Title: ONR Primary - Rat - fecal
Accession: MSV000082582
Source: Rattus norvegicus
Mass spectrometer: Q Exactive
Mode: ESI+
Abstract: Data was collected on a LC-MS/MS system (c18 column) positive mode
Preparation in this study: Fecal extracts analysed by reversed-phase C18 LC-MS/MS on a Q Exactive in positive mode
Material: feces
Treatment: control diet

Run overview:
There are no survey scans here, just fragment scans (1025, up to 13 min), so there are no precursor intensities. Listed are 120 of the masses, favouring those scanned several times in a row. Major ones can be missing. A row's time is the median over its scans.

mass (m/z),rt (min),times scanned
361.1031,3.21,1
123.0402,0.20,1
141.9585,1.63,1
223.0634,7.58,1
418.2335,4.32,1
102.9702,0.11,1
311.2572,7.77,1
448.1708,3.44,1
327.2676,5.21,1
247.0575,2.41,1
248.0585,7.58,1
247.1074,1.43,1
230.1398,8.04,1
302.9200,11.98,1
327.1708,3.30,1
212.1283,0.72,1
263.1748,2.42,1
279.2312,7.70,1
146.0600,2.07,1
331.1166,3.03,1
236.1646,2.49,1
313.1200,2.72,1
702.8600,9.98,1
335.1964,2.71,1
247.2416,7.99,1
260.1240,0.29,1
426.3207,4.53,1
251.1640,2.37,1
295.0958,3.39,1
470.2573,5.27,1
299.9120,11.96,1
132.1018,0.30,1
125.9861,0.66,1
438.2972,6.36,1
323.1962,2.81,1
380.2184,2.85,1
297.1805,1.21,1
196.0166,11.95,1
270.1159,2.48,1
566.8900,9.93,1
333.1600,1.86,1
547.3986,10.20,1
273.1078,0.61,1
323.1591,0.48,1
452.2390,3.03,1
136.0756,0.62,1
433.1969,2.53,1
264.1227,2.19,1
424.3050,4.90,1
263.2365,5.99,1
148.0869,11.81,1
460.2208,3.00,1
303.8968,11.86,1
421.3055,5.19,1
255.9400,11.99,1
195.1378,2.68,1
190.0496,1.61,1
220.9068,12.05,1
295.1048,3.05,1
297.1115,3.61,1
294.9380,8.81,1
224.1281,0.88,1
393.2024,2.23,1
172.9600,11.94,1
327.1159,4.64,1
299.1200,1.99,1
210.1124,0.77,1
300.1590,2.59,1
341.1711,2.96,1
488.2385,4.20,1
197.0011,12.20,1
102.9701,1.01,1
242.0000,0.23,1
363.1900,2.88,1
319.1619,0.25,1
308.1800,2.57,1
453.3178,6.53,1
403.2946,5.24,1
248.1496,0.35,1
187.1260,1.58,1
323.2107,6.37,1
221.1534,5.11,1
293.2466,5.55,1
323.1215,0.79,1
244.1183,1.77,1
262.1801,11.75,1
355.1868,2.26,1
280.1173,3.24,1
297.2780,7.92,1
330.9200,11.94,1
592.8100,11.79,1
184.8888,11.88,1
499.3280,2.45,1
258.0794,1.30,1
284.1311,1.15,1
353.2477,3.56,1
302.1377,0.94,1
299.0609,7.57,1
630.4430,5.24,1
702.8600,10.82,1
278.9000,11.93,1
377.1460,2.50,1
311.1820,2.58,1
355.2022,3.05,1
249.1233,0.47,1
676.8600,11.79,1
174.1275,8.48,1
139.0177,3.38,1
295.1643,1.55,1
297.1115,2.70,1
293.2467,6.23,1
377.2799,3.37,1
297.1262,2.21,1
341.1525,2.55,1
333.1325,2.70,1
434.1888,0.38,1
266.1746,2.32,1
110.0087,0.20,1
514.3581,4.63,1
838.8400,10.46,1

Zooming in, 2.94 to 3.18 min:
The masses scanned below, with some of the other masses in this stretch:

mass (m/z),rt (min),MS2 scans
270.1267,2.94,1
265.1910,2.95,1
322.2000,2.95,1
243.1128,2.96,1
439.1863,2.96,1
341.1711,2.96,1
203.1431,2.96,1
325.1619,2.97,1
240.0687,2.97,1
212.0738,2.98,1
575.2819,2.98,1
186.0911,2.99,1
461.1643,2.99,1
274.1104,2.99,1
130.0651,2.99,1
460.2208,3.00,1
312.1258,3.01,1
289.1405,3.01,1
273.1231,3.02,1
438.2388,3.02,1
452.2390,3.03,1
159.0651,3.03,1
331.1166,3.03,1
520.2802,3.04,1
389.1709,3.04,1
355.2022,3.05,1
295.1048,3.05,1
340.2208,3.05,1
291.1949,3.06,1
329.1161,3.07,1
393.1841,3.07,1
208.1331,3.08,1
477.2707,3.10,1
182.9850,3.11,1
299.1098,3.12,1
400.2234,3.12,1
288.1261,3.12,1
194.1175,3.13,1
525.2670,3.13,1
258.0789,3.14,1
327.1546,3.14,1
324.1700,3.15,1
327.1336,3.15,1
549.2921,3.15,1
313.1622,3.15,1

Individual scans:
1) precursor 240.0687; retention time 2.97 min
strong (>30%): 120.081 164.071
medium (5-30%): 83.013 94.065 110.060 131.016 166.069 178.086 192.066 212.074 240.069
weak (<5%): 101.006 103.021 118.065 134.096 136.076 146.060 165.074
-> Tentative composition C11H14NO3S+. Estimated probability 0.58.
Annotated peaks:
83.013 C4H3O2+
94.065 C6H8N+
110.060 C6H8NO+
118.065 C8H8N+
120.081 C8H10N+
131.016 C5H7O2S+
134.096 C9H12N+
146.060 C9H8NO+ loss of C2H6O2S
164.071 C9H10NO2+ loss of C2H4OS
166.069 C9H12NS+ loss of C2H2O3
178.086 C10H12NO2+ loss of CH2OS
192.066 C10H10NO3+ loss of CH4S
212.074 C10H14NO2S+ loss of CO
240.069 C11H14NO3S+ precursor
Chance of each structure for C11H13NO3S [M+H]+:
CSCCC1C(=O)OCc2ccc(C=O)n21: 10%
not listed: 90%

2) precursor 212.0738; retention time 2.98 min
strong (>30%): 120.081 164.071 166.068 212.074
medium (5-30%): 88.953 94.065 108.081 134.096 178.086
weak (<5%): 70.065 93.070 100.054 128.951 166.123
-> Tentative composition C10H14NO2S+. Estimated probability 0.61.
Annotated peaks:
70.065 C4H8N+
93.070 C7H9+
94.065 C6H8N+
108.081 C7H10N+
120.081 C8H10N+ loss of C2H4O2S
134.096 C9H12N+ loss of CH2O2S
164.071 C9H10NO2+ loss of CH4S
166.068 C9H12NS+ loss of CH2O2
178.086 C10H12NO2+ loss of H2S
212.074 C10H14NO2S+ precursor

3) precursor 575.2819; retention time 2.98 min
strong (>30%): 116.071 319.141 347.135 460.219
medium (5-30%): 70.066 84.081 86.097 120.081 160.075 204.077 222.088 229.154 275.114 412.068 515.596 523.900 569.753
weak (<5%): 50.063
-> Fragments with one fitting formula: 120.081 C8H10N+, 116.071 C5H10NO2+, 86.097 C5H12N+, 84.081 C5H10N+, 70.066 C4H8N+. Formula: undetermined. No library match.

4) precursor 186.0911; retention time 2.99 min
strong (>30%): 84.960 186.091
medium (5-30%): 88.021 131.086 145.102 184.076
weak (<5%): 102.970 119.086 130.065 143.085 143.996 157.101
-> Tentative composition C12H12NO+. Possibly formed in the source.

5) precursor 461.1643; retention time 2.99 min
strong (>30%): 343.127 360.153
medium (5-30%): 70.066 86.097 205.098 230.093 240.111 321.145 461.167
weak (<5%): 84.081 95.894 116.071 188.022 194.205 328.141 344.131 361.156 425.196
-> Fragments with one fitting formula: 86.097 C5H12N+, 70.066 C4H8N+. Formula: undetermined. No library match.

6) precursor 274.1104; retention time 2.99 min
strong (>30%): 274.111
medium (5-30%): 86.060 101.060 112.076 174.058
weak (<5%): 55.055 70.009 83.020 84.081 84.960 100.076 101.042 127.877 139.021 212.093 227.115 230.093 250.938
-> Ranked ion formulas (unconfirmed): C12H20NO4S+, score 0.70. The first would be C12H19NO4S as [M+H]+. If C12H20NO4S+: fragment formulas: 212.093 C10H14NO4+, 174.058 C7H12NO2S+, 139.021 C7H7OS+, 112.076 C6H10NO+, 101.060 C5H9O2+, 101.042 C5H9S+, 100.076 C5H10NO+, 86.060 C4H8NO+, 84.081 C5H10N+, 55.055 C4H7+. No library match.

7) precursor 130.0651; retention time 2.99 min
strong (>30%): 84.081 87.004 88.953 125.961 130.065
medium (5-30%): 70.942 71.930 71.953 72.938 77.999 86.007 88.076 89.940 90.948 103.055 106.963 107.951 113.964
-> The ion is C9H8N+. Another ion of the same compound would help confirm this. Much of the strong signal is not assigned to this ion.

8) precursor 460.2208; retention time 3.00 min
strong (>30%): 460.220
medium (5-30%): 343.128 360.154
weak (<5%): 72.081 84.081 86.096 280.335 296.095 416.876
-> Tentative composition C25H31N3NaO4+. This scan alone may not settle the call. Estimated probability 0.81.
Annotated peaks:
72.081 C4H10N+
84.081 C5H10N+
86.096 C5H12N+
343.128 C19H18N3NaO2+•
460.220 C25H31N3NaO4+ precursor

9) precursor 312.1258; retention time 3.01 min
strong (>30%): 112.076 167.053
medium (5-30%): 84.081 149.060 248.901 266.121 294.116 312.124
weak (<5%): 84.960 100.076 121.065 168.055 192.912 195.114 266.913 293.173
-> The ion is C15H22NO4S+. Estimated probability 0.96.
Annotated peaks:
84.081 C5H10N+
112.076 C6H10NO+
149.060 C9H9O2+
167.053 C9H11OS+
266.121 C14H20NO2S+ loss of CH2O2
294.116 C15H20NO3S+ loss of H2O
312.124 C15H22NO4S+ precursor

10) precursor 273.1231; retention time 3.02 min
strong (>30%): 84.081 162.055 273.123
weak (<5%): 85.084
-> Tentative composition C15H17N2O3+. Estimated probability 0.64.
Annotated peaks:
84.081 C5H10N+
162.055 C9H8NO2+
273.123 C15H17N2O3+ precursor

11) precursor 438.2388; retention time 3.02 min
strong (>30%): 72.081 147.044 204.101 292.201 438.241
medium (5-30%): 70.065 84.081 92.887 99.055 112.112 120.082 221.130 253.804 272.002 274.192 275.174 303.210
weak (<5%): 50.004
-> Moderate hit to Dicoumaroyl Spermidine, O=C(C=Cc1ccc(O)cc1)NCCCCNCCCNC(=O)C=Cc1ccc(O)cc1; C25H31N3O4 as [M+H]+. The formula is firmer than the structure.
Annotated peaks:
72.081 C4H10N+
147.044 C9H7O2+
204.101 C12H14NO2+
221.130 C12H17N2O2+
274.192 C16H24N3O+
275.174 C16H23N2O2+
292.201 C16H26N3O2+
438.241 C25H32N3O4+ precursor

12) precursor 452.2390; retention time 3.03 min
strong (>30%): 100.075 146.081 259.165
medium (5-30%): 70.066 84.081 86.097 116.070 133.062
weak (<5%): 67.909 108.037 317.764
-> C22H34N3O7+; most likely C22H33N3O7 as [M+H]+. No structure assigned. Estimated probability 0.88. Likely class: Carboxylic acids and derivatives.
Annotated peaks:
70.066 C4H8N+
84.081 C5H10N+
86.097 C5H12N+
100.075 C5H10NO+
116.070 C5H10NO2+
133.062 C4H9N2O3+
146.081 C6H12NO3+
259.165 C12H23N2O4+

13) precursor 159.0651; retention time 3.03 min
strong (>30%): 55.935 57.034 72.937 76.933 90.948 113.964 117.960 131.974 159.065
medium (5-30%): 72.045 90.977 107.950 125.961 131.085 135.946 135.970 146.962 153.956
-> Tentative composition C7H11O4+. This scan alone may not settle the call. Much of the strong signal is not assigned to this ion.

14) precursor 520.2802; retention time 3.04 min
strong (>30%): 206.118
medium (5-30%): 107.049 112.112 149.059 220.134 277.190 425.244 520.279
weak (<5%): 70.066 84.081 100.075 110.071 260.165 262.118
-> C22H42N5O7S+; most likely C22H41N5O7S as [M+H]+. No structure assigned. This scan alone may not settle the call. Estimated probability 0.89.
Annotated peaks:
70.066 C4H8N+
107.049 C7H7O+
112.112 C7H14N+
149.059 C9H9O2+
206.118 C12H16NO2+
220.134 C13H18NO2+
425.244 C17H37N4O6S+ loss of C5H5NO
520.279 C22H42N5O7S+ precursor

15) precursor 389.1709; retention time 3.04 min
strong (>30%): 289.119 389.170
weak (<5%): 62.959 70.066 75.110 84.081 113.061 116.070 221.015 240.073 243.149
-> C20H25N2O6+; most likely C20H24N2O6 as [M+H]+. No structure assigned. This scan alone may not settle the call. Estimated probability 0.74.
Annotated peaks:
70.066 C4H8N+
84.081 C5H10N+
116.070 C5H10NO2+
243.149 C15H19N2O+
289.119 C15H17N2O4+
389.170 C20H25N2O6+ precursor

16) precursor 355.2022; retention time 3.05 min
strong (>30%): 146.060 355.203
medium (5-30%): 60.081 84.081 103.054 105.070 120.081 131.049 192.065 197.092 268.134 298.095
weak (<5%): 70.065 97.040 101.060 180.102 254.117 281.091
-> C21H27N2O3+; most likely C21H27N2O3 as [M]+. No structure assigned. Estimated probability 0.88.
Annotated peaks:
60.081 C3H10N+
70.065 C4H8N+
84.081 C5H10N+
97.040 C4H5N2O+
101.060 C5H9O2+
103.054 C8H7+
105.070 C8H9+
120.081 C8H10N+
131.049 C9H7O+
146.060 C9H8NO+
180.102 C10H14NO2+
192.065 C10H10NO3+
197.092 C9H13N2O3+
254.117 C16H16NO2+
268.134 C17H18NO2+ loss of C4H9NO
355.203 C21H27N2O3+ precursor
Chance of each structure for C21H27N2O3 [M]+:
C[N+](C)(C)C(Cc1ccccc1)C(=O)NC(Cc1ccccc1)C(=O)O (in silico): 22%
not listed: 78%

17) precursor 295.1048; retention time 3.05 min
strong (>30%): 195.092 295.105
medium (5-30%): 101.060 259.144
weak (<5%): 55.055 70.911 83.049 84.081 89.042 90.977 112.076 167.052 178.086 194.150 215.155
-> The ion is C15H16N2NaO3+. Another ion of the same compound would help confirm this. Estimated probability 0.94.
Annotated peaks:
55.055 C4H7+
83.049 C5H7O+
84.081 C5H10N+
101.060 C5H9O2+
112.076 C6H10NO+
178.086 C10H12NO2+
195.092 C13H11N2+
295.105 C15H16N2NaO3+ precursor

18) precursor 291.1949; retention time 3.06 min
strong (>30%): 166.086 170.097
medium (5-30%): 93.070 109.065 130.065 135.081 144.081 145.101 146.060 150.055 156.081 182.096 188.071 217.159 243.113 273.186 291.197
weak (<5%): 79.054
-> The ion is C18H27O3+. This scan alone may not settle the call. Much of the strong signal is not assigned to this ion.

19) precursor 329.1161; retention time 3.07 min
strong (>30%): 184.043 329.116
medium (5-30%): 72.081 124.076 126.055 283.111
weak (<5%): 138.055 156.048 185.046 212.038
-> Tentative composition C14H21N2O5S+. Estimated probability 0.62.
Annotated peaks:
72.081 C4H10N+
124.076 C7H10NO+
126.055 C6H8NO2+
184.043 C8H10NO2S+
283.111 C13H19N2O3S+ loss of CH2O2
329.116 C14H21N2O5S+ precursor

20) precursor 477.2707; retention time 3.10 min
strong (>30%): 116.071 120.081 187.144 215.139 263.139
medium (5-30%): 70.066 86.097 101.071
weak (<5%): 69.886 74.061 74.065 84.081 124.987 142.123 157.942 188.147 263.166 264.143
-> C24H37N4O6+; most likely C24H36N4O6 as [M+H]+. No structure assigned. Estimated probability 0.99. Likely class: Polypeptides.
Annotated peaks:
70.066 C4H8N+
86.097 C5H12N+
101.071 C4H9N2O+
116.071 C5H10NO2+
120.081 C8H10N+
142.123 C8H16NO+
187.144 C9H19N2O2+
215.139 C10H19N2O3+
263.139 C14H19N2O3+
Chance of each structure for C24H36N4O6 [M+H]+:
CCC(C)C(NC(=O)C(N)C(C)O)C(=O)NC(Cc1ccccc1)C(=O)N1CCCC1C(=O)O (in silico): 19%
CC(C)CC(NC(=O)C(N)C(C)O)C(=O)NC(Cc1ccccc1)C(=O)N1CCCC1C(=O)O (in silico): 3%
not listed: 78%

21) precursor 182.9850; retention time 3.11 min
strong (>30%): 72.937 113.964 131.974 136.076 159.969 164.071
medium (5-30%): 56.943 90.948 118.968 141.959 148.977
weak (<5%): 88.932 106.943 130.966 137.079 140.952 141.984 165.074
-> Likely inorganic or metal-containing ion. Estimated probability 0.80.

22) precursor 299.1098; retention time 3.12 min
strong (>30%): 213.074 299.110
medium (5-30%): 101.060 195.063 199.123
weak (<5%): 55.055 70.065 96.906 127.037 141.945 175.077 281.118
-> [M+Na]+ of C12H20O7; best candidate, uncertain: 3R-[3R-(3R-Hydroxybutyryloxy)-butyryloxy)buteric acid, CC(O)CC(=O)OC(C)CC(=O)OC(C)CC(=O)O. Estimated probability 0.68.
Annotated peaks:
55.055 C4H7+
101.060 C5H9O2+
127.037 C4H8NaO3+
195.063 C8H12NaO4+
213.074 C8H14NaO5+ loss of C4H6O2
299.110 C12H20NaO7+ precursor
Chance of each structure for C12H20O7 [M+Na]+:
3R-[3R-(3R-Hydroxybutyryloxy)-butyryloxy)buteric acid, CC(O)CC(=O)OC(C)CC(=O)OC(C)CC(=O)O: 68%
not listed: 32%

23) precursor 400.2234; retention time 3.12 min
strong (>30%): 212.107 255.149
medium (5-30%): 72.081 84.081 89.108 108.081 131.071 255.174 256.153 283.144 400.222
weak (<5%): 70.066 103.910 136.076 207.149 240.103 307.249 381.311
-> Fragments with one fitting formula: 131.071 C6H11O3+, 108.081 C7H10N+, 89.108 C4H13N2+, 84.081 C5H10N+, 72.081 C4H10N+. Ranked ion formulas (unconfirmed): C22H30N3O4+, score 0.39. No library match.

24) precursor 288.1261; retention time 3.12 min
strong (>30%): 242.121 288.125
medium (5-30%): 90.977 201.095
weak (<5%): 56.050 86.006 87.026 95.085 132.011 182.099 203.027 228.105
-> Tentative composition C13H22NO4S+. Estimated probability 0.72.
Annotated peaks:
87.026 C4H7S+
95.085 C7H11+
132.011 C4H6NO2S+
201.095 C10H17O2S+ loss of C3H5NO2
228.105 C11H18NO2S+ loss of C2H4O2
242.121 C12H20NO2S+ loss of CH2O2
288.125 C13H22NO4S+ precursor

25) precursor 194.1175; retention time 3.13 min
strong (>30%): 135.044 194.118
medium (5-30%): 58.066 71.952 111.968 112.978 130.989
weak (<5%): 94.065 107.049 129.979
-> C11H16NO2+; most likely C11H16NO2 as [M]+. No structure assigned. Estimated probability 0.81.
Annotated peaks:
58.066 C3H8N+
107.049 C7H7O+ loss of C4H9NO
135.044 C8H7O2+ loss of C3H9N
194.118 C11H16NO2+ precursor
Chance of each structure for C11H16NO2 [M]+:
(4-carboxyphenyl)methyl-trimethylazanium, C[N+](C)(C)Cc1ccc(C(=O)O)cc1: 48%
(3-carboxyphenyl)methyl-trimethylazanium, C[N+](C)(C)Cc1cccc(C(=O)O)c1: 3%
not listed: 49%

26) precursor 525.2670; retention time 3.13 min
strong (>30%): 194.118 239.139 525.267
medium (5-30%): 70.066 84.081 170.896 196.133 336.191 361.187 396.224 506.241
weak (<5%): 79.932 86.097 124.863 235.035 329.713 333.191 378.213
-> Neutral losses: C5H7NO3 to 396.224. Fragments with one fitting formula: 86.097 C5H12N+, 84.081 C5H10N+, 70.066 C4H8N+. Formula: undetermined. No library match.

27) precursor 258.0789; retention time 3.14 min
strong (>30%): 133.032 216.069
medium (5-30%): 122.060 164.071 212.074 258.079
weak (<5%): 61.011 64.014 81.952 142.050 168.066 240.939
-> Formula C11H15NO4S ([M+H]+), rings plus double bonds: 5. No structure assigned.
Annotated peaks:
61.011 C2H5S+
122.060 C7H8NO+
133.032 C5H9O2S+
164.071 C9H10NO2+ loss of C2H6O2S
168.066 C8H10NO3+ loss of C3H6OS
212.074 C10H14NO2S+ loss of CH2O2
216.069 C9H14NO3S+ loss of C2H2O
258.079 C11H16NO4S+ precursor

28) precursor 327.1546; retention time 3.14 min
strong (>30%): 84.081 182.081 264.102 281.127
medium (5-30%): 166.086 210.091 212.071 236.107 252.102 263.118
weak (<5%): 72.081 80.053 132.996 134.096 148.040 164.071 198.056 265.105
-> Tentative composition C15H23N2O6+. Another ion of the same compound would help confirm this. Estimated probability 0.59.
Annotated peaks:
84.081 C5H10N+
134.096 C9H12N+
148.040 C8H6NO2+
166.086 C9H12NO2+
182.081 C9H12NO3+
198.056 C12H8NO2+
210.091 C14H12NO+
212.071 C13H10NO2+
281.127 C14H19NO5+•

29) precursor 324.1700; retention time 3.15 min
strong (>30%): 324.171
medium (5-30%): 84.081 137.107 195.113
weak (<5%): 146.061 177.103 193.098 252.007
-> The ion is C19H22N3O2+. Estimated probability 0.99.
Annotated peaks:
84.081 C5H10N+
137.107 C8H13N2+
146.061 C9H8NO+
177.103 C10H13N2O+
193.098 C10H13N2O2+
195.113 C10H15N2O2+
324.171 C19H22N3O2+ precursor

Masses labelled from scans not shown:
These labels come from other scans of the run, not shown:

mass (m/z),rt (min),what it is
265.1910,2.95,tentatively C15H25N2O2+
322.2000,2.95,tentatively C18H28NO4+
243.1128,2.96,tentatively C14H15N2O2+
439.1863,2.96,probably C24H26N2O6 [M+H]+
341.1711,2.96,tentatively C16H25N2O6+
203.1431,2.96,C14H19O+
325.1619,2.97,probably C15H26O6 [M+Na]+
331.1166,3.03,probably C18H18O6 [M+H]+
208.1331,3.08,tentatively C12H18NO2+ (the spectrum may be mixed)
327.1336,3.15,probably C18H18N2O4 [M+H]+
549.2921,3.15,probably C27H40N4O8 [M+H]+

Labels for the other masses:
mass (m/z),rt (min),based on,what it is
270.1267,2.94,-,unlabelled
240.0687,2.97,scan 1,tentatively C11H14NO3S+
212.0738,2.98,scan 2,tentatively C10H14NO2S+
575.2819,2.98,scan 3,unlabelled
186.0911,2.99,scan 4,tentatively C12H12NO+
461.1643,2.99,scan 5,unlabelled
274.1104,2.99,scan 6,unlabelled
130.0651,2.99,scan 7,probably C9H8N+ (the spectrum may be mixed)
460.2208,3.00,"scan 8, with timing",probably [M+Na]+ of the molecule that gives 438.2388 (tentatively Dicoumaroyl Spermidine or an isomer)
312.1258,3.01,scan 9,C15H22NO4S+
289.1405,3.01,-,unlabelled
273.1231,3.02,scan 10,tentatively C15H17N2O3+
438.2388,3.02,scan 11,"tentatively Dicoumaroyl Spermidine or an isomer, C25H31N3O4 [M+H]+"
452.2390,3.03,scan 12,probably C22H33N3O7 [M+H]+
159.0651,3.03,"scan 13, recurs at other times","tentatively C7H11O4+ (the spectrum may be mixed) (perhaps background, or a peak's tail)"
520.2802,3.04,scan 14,probably C22H41N5O7S [M+H]+
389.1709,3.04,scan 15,probably C20H24N2O6 [M+H]+
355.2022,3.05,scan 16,probably C21H27N2O3 [M]+
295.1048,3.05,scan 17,probably C15H16N2NaO3+
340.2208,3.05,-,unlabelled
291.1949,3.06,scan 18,probably C18H27O3+ (the spectrum may be mixed)
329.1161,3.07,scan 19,tentatively C14H21N2O5S+
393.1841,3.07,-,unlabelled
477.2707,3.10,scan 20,probably C24H36N4O6 [M+H]+
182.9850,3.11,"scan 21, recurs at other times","probably an inorganic or metal-containing ion (perhaps background, or a peak's tail)"
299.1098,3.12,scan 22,"tentatively 3R-[3R-(3R-Hydroxybutyryloxy)-butyryloxy)buteric acid, C12H20O7 [M+Na]+"
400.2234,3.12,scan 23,unlabelled
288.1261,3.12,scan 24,tentatively C13H22NO4S+
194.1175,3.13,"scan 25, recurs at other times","probably C11H16NO2 [M]+ (perhaps background, or a peak's tail)"
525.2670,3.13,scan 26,unlabelled
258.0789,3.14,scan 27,probably C11H15NO4S [M+H]+
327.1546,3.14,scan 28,tentatively C15H23N2O6+
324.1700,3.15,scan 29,C19H22N3O2+
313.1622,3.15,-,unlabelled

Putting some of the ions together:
- At 3.02 min, 2 masses probably come from one molecule, tentatively Dicoumaroyl Spermidine or an isomer (C25H31N3O4): 438.2388 [M+H]+ and 460.2208 [M+Na]+.